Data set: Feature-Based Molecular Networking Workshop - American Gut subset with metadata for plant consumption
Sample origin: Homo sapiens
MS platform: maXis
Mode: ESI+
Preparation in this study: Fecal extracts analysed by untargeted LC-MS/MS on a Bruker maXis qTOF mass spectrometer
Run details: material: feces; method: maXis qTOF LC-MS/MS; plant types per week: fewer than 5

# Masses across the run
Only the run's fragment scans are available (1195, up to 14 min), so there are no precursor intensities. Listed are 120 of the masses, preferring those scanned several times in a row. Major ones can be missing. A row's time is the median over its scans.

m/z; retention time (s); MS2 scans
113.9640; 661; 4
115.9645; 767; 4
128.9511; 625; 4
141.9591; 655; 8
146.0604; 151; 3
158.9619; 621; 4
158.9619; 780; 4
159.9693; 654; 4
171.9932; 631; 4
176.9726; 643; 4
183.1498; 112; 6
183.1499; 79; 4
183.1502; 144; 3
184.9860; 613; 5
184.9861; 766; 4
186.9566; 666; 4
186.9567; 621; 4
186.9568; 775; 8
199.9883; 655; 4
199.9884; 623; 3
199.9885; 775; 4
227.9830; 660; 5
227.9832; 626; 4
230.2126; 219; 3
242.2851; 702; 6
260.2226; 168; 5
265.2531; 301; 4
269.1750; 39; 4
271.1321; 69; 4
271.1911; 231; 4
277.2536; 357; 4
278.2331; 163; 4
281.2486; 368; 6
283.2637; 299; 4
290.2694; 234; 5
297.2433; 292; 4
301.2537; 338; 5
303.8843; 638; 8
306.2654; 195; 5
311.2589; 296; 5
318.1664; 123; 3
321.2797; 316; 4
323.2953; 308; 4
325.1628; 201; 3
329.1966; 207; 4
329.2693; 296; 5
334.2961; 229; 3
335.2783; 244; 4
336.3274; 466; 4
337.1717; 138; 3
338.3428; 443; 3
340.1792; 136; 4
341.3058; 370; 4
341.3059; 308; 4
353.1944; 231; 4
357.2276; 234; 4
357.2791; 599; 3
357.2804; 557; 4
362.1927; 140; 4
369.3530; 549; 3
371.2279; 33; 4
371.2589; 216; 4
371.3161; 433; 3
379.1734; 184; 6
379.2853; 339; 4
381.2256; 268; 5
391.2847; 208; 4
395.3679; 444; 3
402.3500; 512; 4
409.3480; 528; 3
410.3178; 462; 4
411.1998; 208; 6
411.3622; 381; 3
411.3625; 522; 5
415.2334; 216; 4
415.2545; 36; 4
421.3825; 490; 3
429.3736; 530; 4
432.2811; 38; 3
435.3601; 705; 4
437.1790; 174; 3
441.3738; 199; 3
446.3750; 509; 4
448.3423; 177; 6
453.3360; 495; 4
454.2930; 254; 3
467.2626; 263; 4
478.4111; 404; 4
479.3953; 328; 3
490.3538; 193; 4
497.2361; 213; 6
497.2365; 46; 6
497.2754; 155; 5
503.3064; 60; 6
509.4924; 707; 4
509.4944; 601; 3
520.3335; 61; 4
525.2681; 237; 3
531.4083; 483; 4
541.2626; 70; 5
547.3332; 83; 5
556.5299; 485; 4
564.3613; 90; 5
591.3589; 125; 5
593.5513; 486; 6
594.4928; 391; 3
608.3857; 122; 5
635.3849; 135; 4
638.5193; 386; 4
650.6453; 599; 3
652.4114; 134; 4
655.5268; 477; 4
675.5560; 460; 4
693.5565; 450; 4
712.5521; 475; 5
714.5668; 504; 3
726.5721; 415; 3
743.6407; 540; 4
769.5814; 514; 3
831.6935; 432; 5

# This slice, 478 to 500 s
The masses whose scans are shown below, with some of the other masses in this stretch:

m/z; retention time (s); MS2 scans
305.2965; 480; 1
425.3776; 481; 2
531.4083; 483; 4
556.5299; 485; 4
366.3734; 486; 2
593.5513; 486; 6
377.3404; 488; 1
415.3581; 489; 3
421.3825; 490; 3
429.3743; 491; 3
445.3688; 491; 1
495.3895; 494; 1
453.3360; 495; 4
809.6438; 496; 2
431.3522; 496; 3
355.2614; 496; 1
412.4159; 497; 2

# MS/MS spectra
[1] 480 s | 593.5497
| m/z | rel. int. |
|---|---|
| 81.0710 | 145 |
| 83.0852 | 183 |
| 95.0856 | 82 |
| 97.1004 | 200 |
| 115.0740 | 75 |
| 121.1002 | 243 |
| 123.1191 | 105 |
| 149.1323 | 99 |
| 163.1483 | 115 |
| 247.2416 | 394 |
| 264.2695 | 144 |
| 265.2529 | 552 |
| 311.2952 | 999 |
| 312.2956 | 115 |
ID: Composition C38H73O4+; not identified further. Estimated probability 0.97. Class: Fatty Acyls. A better scan would help confirm this.
Peak formulas, by exact mass: 81.0710: C6H9+; 83.0852: C6H11+; 95.0856: C7H11+; 97.1004: C7H13+; 149.1323: C11H17+; 163.1483: C12H19+; 247.2416: C18H31+; 265.2529: C18H33O+; 311.2952: C20H39O2+

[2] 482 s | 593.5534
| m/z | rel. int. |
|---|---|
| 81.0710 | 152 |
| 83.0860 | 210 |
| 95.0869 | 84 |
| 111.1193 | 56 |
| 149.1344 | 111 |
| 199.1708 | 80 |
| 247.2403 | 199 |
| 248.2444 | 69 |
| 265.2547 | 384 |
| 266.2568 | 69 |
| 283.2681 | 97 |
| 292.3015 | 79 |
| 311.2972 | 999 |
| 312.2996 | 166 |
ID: Formula candidates: C38H73O4+ 0.51. The first would be C38H72O4 as [M+H]+. Assuming C38H73O4+: assigned ions: 311.2972 C20H39O2+, 265.2547 C18H33O+, 199.1708 C12H23O2+, 95.0869 C7H11+, 83.0860 C6H11+, 81.0710 C6H9+.

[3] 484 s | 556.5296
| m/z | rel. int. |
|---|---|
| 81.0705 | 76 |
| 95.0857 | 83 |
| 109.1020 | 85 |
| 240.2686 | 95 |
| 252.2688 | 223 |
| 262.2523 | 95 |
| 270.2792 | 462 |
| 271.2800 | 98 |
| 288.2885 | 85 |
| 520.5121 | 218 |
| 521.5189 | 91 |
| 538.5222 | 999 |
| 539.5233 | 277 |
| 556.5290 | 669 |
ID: Likely formula C34H69NO4 ([M+H]+, ion C34H70NO4+). Estimated probability 0.96. Class: Sphingolipids.
Peak formulas, by exact mass: 81.0705: C6H9+; 95.0857: C7H11+; 109.1020: C8H13+; 240.2686: C16H34N+; 252.2688: C17H34N+; 262.2523: C18H32N+; 270.2792: C17H36NO+; 288.2885: C17H38NO2+; 520.5121: C34H66NO2+ (loss of 2 H2O); 538.5222: C34H68NO3+ (loss of H2O); 556.5290: C34H70NO4+ (precursor)

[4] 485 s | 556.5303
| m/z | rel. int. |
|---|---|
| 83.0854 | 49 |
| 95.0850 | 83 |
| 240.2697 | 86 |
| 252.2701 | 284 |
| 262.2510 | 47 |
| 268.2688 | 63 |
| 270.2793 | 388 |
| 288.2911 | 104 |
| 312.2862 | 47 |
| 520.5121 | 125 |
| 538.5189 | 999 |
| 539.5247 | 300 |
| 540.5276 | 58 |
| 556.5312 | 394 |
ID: Likely formula C34H69NO4 ([M+H]+, ion C34H70NO4+). Estimated probability 0.96. Class: Sphingolipids.
Peak formulas, by exact mass: 83.0854: C6H11+; 95.0850: C7H11+; 240.2697: C16H34N+; 252.2701: C17H34N+; 270.2793: C17H36NO+; 288.2911: C17H38NO2+; 520.5121: C34H66NO2+ (loss of 2 H2O); 538.5189: C34H68NO3+ (loss of H2O); 556.5312: C34H70NO4+ (precursor)

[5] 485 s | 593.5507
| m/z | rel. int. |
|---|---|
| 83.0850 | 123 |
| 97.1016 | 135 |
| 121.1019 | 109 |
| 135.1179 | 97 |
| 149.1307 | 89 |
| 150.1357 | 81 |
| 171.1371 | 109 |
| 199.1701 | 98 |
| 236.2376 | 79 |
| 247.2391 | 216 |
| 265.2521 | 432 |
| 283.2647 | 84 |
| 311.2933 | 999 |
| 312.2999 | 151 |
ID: Composition C38H73O4+; not identified further. Estimated probability 0.99. Class: Fatty Acyls.
Peak formulas, by exact mass: 83.0850: C6H11+; 97.1016: C7H13+; 121.1019: C9H13+; 135.1179: C10H15+; 171.1371: C10H19O2+; 199.1701: C12H23O2+; 265.2521: C18H33O+; 283.2647: C18H35O2+; 311.2933: C20H39O2+

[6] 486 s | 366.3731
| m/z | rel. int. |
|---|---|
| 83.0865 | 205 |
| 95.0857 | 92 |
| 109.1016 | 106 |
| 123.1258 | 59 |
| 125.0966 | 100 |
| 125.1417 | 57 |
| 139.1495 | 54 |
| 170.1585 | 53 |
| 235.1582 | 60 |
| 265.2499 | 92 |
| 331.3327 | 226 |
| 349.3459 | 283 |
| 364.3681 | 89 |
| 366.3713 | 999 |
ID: Likely the lipid FA 24:1 amide (C24H47NO, [M+H]+).

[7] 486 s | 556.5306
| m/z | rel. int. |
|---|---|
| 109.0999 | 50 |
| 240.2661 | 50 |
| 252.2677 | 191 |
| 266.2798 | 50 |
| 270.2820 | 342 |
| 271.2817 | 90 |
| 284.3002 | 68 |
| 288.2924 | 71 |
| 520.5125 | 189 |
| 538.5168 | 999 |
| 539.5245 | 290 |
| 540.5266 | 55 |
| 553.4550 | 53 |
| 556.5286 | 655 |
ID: Likely formula C34H69NO4 ([M+H]+, ion C34H70NO4+). A better scan would help confirm this. Estimated probability 0.81.
Peak formulas, by exact mass: 252.2677: C17H34N+; 288.2924: C17H38NO2+; 520.5125: C34H66NO2+ (loss of 2 H2O); 538.5168: C34H68NO3+ (loss of H2O); 556.5286: C34H70NO4+ (precursor)

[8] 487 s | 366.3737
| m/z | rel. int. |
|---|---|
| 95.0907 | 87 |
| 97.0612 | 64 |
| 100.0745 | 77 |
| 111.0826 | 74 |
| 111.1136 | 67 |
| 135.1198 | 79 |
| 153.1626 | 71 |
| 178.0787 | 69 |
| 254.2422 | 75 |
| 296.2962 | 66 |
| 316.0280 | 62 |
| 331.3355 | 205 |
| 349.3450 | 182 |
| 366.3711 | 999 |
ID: Likely the lipid FA 24:1 amide (C24H47NO, [M+H]+).

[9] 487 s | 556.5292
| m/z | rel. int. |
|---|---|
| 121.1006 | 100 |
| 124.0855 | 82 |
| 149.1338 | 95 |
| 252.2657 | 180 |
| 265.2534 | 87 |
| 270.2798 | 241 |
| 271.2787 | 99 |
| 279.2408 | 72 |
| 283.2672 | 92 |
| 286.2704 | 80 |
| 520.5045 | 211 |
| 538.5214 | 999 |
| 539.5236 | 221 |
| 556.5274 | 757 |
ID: Likely formula C34H69NO4 ([M+H]+, ion C34H70NO4+). Estimated probability 0.87.
Peak formulas, by exact mass: 121.1006: C9H13+; 149.1338: C11H17+; 265.2534: C18H33O+; 270.2798: C17H36NO+; 538.5214: C34H68NO3+ (loss of H2O); 556.5274: C34H70NO4+ (precursor)

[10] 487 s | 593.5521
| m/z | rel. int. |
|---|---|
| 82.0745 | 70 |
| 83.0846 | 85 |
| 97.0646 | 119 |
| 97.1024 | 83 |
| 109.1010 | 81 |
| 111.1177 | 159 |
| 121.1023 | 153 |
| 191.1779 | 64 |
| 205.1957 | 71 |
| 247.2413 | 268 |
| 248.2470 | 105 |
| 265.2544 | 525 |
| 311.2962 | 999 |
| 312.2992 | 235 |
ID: Composition C38H73O4+; not identified further. Estimated probability 0.99. Class: Fatty Acyls.
Peak formulas, by exact mass: 83.0846: C6H11+; 97.0646: C6H9O+; 97.1024: C7H13+; 109.1010: C8H13+; 111.1177: C8H15+; 121.1023: C9H13+; 205.1957: C15H25+; 247.2413: C18H31+; 265.2544: C18H33O+; 311.2962: C20H39O2+

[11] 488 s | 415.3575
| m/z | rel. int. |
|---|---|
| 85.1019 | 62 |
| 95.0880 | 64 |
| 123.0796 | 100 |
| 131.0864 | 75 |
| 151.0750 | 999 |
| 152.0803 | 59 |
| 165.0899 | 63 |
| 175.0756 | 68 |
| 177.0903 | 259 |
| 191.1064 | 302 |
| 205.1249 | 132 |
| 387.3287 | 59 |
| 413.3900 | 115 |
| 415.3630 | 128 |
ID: Composition C28H47O2+; not identified further. Estimated probability 0.99.
Candidates for C28H46O2 [M+H]+, with the chance of each: CC(C)=CCCC(C)CCCC(C)CCCC1(C)CCc2cc(O)c(C)c(C)c2O1 (0.14); CC(C)=CCCC(C)CCCC(C)CCCC1(C)CCc2c(C)c(O)cc(C)c2O1 (0.07); not listed (0.79)
Peak formulas, by exact mass: 85.1019: C6H13+; 123.0796: C8H11O+; 131.0864: C10H11+; 151.0750: C9H11O2+; 175.0756: C11H11O2+; 177.0903: C11H13O2+; 191.1064: C12H15O2+; 387.3287: C26H43O2+ (loss of C2H4); 415.3630: C28H47O2+ (precursor)

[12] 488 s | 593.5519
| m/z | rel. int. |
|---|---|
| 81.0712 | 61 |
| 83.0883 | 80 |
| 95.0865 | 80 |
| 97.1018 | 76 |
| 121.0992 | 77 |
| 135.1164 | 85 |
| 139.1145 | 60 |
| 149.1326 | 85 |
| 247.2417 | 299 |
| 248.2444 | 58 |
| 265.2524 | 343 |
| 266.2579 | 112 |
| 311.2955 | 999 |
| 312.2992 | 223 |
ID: Composition C38H73O4+; not identified further. Estimated probability 0.99. Class: Fatty Acyls.
Peak formulas, by exact mass: 81.0712: C6H9+; 95.0865: C7H11+; 97.1018: C7H13+; 135.1164: C10H15+; 149.1326: C11H17+; 247.2417: C18H31+; 265.2524: C18H33O+; 311.2955: C20H39O2+

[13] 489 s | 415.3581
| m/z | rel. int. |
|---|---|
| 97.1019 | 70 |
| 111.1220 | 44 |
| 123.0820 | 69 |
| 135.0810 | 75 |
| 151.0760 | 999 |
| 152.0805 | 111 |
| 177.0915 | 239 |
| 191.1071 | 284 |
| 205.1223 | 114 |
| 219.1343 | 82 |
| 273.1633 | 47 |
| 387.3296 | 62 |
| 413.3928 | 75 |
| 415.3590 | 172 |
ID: Composition C28H47O2+; not identified further. Estimated probability 0.99.
Candidates for C28H46O2 [M+H]+, with the chance of each: CC(C)=CCCC(C)CCCC(C)CCCC1(C)CCc2cc(O)c(C)c(C)c2O1 (0.14); CC(C)=CCCC(C)CCCC(C)CCCC1(C)CCc2c(C)c(O)cc(C)c2O1 (0.07); not listed (0.79)
Peak formulas, by exact mass: 97.1019: C7H13+; 123.0820: C8H11O+; 135.0810: C9H11O+; 151.0760: C9H11O2+; 177.0915: C11H13O2+; 191.1071: C12H15O2+; 205.1223: C13H17O2+; 387.3296: C26H43O2+ (loss of C2H4); 415.3590: C28H47O2+ (precursor)

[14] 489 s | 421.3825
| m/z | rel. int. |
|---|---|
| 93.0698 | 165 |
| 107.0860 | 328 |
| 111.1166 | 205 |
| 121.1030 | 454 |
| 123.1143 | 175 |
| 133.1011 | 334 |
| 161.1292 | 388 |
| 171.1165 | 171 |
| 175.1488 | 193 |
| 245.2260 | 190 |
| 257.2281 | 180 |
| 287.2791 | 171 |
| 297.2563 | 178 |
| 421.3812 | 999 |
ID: Low-mass fragments fit 133.1011 C10H13+, 111.1166 C8H15+, 107.0860 C8H11+, 93.0698 C7H9+.

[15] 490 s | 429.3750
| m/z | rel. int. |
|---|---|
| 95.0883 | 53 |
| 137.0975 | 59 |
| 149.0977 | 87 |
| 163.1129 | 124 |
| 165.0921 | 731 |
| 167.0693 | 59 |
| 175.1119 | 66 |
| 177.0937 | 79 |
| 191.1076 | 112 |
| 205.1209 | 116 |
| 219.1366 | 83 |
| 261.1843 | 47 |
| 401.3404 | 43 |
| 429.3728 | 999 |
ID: Composition C29H49O2+; not identified further. Estimated probability 0.99. Class: Prenol lipids.
Candidates, with the chance of each: Cc1c(C)c2c(c(C)c1O)C=CC(C)(CCCC(C)CCCC(C)CCCC(C)C)O2 as [M+H]+ (0.12); Tocopherylquinone, CC1=C(C)C(=O)C(CCC(C)(O)CCCC(C)CCCC(C)CCCC(C)C)=C(C)C1=O as [M+H-H2O]+ (0.09); Cc1c(C)c2c(c(C)c1O)CCC(C)(CCCC(C)CCCC(C)CCCC(C)(C)O)O2 as [M+H-H2O]+ (0.04); 13-hydroxy-alpha-tocopherol, Cc1c(C)c2c(c(C)c1O)CCC(C)(CCCC(C)CCCC(C)CCCC(C)CO)O2 as [M+H-H2O]+ (0.03); not listed (0.72)
Peak formulas, by exact mass: 137.0975: C9H13O+; 163.1129: C11H15O+; 165.0921: C10H13O2+; 175.1119: C12H15O+; 191.1076: C12H15O2+; 261.1843: C17H25O2+ (loss of C12H24); 401.3404: C27H45O2+ (loss of C2H4); 429.3728: C29H49O2+ (precursor)

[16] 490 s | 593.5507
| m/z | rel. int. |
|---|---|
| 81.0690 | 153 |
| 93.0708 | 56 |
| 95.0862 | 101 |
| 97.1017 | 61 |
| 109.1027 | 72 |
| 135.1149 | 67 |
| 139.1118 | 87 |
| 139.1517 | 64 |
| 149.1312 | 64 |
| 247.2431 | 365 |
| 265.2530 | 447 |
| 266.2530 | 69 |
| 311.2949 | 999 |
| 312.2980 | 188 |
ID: Composition C38H73O4+; not identified further. Estimated probability 0.99. Class: Fatty Acyls.
Peak formulas, by exact mass: 81.0690: C6H9+; 93.0708: C7H9+; 95.0862: C7H11+; 97.1017: C7H13+; 109.1027: C8H13+; 139.1118: C9H15O+; 247.2431: C18H31+; 265.2530: C18H33O+; 311.2949: C20H39O2+

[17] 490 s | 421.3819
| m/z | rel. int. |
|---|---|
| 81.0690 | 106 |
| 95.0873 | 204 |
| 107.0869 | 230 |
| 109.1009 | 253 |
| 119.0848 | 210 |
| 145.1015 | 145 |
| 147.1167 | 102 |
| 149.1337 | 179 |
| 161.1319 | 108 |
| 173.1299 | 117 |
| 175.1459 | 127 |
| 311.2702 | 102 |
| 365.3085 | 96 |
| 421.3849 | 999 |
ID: Low-mass fragments fit 149.1337 C11H17+, 147.1167 C11H15+, 145.1015 C11H13+, 109.1009 C8H13+, 107.0869 C8H11+. Formula candidates: C31H49+ 0.39; C26H49N2O2+ 0.13.

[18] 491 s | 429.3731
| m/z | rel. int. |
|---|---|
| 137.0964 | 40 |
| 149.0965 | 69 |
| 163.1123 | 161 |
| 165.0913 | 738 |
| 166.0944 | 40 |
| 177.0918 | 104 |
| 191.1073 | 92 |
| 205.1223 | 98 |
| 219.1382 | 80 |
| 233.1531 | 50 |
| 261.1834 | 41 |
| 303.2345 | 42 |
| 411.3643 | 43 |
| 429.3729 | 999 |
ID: Composition C29H49O2+; not identified further. Estimated probability 0.99. Class: Prenol lipids.
Peak formulas, by exact mass: 137.0964: C9H13O+; 149.0965: C10H13O+; 163.1123: C11H15O+; 165.0913: C10H13O2+; 177.0918: C11H13O2+; 191.1073: C12H15O2+; 205.1223: C13H17O2+; 219.1382: C14H19O2+; 233.1531: C15H21O2+ (loss of C14H28); 303.2345: C20H31O2+ (loss of C9H18); 411.3643: C29H47O+ (loss of H2O); 429.3729: C29H49O2+ (precursor)

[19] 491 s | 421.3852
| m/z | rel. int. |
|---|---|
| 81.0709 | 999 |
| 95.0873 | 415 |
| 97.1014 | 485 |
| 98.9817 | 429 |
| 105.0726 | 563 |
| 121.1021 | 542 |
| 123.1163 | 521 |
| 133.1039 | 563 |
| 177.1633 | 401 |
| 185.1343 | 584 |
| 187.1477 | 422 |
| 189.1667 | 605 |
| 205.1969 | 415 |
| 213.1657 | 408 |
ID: Low-mass fragments fit 121.1021 C9H13+, 97.1014 C7H13+, 81.0709 C6H9+.

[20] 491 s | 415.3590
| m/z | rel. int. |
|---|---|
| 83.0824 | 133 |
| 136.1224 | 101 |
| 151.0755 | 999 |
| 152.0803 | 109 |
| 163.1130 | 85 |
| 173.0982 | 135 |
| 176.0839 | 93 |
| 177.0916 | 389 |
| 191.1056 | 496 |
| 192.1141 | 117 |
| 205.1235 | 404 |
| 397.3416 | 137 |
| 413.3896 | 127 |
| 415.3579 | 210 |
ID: Composition C28H47O2+; not identified further. A better scan would help confirm this. Estimated probability 0.96.
Candidates for C28H46O2 [M+H]+, with the chance of each: CC(C)=CCCC(C)CCCC(C)CCCC1(C)CCc2cc(O)c(C)c(C)c2O1 (0.14); CC(C)=CCCC(C)CCCC(C)CCCC1(C)CCc2c(C)c(O)cc(C)c2O1 (0.06); not listed (0.80)
Peak formulas, by exact mass: 151.0755: C9H11O2+; 163.1130: C11H15O+; 177.0916: C11H13O2+; 192.1141: C12H16O2+•; 205.1235: C13H17O2+; 415.3579: C28H47O2+ (precursor)

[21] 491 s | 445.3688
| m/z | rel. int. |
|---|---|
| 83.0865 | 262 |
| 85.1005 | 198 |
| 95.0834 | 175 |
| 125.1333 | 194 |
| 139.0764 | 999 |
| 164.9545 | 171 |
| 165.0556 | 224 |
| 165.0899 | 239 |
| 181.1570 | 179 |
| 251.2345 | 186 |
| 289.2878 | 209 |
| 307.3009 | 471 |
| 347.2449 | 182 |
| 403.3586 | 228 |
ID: Tentative composition C29H49O3+. A better scan would help confirm this.

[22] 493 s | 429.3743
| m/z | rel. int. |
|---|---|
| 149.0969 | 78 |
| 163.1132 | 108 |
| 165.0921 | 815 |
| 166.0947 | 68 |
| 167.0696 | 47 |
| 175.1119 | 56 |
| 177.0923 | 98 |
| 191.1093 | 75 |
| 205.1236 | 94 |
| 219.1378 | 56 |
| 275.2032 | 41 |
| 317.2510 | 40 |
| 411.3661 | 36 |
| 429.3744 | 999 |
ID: Composition C29H49O2+; not identified further. Estimated probability 0.99. Class: Prenol lipids.
Peak formulas, by exact mass: 149.0969: C10H13O+; 163.1132: C11H15O+; 165.0921: C10H13O2+; 175.1119: C12H15O+; 177.0923: C11H13O2+; 205.1236: C13H17O2+; 219.1378: C14H19O2+; 275.2032: C18H27O2+ (loss of C11H22); 411.3661: C29H47O+ (loss of H2O); 429.3744: C29H49O2+ (precursor)

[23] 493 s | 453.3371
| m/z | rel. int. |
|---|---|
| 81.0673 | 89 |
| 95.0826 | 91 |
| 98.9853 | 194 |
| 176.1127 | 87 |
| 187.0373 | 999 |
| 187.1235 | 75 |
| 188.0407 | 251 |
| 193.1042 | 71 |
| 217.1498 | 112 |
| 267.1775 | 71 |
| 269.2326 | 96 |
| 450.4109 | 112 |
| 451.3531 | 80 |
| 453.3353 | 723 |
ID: Tentative composition C30H45O3+.

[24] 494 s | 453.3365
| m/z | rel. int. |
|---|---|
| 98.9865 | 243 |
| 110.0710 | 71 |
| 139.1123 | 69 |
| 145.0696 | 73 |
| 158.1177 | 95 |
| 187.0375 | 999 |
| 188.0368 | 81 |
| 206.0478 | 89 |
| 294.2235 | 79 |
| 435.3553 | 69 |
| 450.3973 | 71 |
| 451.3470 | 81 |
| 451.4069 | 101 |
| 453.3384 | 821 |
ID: Tentative composition C30H45O3+.

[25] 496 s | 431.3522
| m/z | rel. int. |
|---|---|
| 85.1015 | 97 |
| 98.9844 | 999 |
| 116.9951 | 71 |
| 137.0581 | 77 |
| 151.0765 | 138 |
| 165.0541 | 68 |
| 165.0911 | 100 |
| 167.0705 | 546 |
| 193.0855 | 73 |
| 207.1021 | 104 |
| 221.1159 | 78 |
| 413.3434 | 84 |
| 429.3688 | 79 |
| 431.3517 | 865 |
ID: Low-mass fragments fit 85.1015 C6H13+.

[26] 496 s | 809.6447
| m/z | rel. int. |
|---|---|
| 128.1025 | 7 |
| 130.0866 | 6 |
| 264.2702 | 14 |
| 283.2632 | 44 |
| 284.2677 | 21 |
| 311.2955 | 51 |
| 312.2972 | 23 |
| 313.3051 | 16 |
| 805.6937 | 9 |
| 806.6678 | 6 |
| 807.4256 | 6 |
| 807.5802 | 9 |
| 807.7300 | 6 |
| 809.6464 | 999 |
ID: Tentative composition C46H90NaO9+. Another ion of the same compound would help confirm this.

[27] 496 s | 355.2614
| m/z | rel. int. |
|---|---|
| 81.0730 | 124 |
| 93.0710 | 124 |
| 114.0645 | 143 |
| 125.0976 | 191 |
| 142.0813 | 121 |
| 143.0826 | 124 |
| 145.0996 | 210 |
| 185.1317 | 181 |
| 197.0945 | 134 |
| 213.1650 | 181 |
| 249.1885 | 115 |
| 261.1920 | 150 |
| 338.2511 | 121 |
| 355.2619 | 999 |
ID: Tentative composition C24H35O2+. The call may need more than this one scan.

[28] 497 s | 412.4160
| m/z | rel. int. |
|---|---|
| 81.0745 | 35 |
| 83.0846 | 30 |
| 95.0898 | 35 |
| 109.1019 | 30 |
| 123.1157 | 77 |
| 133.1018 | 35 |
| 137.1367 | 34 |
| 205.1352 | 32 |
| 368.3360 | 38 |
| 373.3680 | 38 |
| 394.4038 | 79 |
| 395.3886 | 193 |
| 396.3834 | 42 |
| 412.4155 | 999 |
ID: Tentatively NAE 24:0, CCCCCCCCCCCCCCCCCCCCCCCC(=O)NCCO or a related isomer (C26H53NO2, [M+H]+).

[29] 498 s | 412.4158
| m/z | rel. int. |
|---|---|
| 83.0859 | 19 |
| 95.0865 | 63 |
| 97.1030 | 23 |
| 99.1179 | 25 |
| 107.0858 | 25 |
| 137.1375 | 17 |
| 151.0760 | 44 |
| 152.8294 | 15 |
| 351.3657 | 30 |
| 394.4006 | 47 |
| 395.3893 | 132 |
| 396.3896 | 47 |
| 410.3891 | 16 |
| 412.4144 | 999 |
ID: Composition C26H54NO2+; not identified further. Estimated probability 0.98.
Peak formulas, by exact mass: 83.0859: C6H11+; 95.0865: C7H11+; 99.1179: C7H15+; 107.0858: C8H11+; 351.3657: C24H47O+ (loss of C2H7NO); 395.3893: C26H51O2+ (loss of NH3); 412.4144: C26H54NO2+ (precursor)

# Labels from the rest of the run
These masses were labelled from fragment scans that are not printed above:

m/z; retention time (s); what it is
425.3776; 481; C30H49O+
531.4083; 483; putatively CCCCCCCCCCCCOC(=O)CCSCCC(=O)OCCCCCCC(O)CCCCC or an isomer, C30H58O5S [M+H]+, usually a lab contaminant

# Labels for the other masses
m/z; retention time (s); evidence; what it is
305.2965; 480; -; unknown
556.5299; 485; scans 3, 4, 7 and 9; probably C34H69NO4 [M+H]+
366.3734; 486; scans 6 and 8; likely FA 24:1 amide, C24H47NO [M+H]+, usually a lab contaminant
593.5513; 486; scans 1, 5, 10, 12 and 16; probably C38H73O4+
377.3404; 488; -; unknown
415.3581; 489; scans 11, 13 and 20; C28H47O2+
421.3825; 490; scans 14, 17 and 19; unknown
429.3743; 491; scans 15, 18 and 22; C29H49O2+
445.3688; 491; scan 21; tentatively C29H49O3+
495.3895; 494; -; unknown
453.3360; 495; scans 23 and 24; tentatively C30H45O3+
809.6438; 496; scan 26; tentatively C46H90NaO9+
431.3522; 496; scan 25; unknown
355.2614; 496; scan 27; tentatively C24H35O2+
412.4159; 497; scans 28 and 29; tentatively NAE 24:0 or an isomer, C26H53NO2 [M+H]+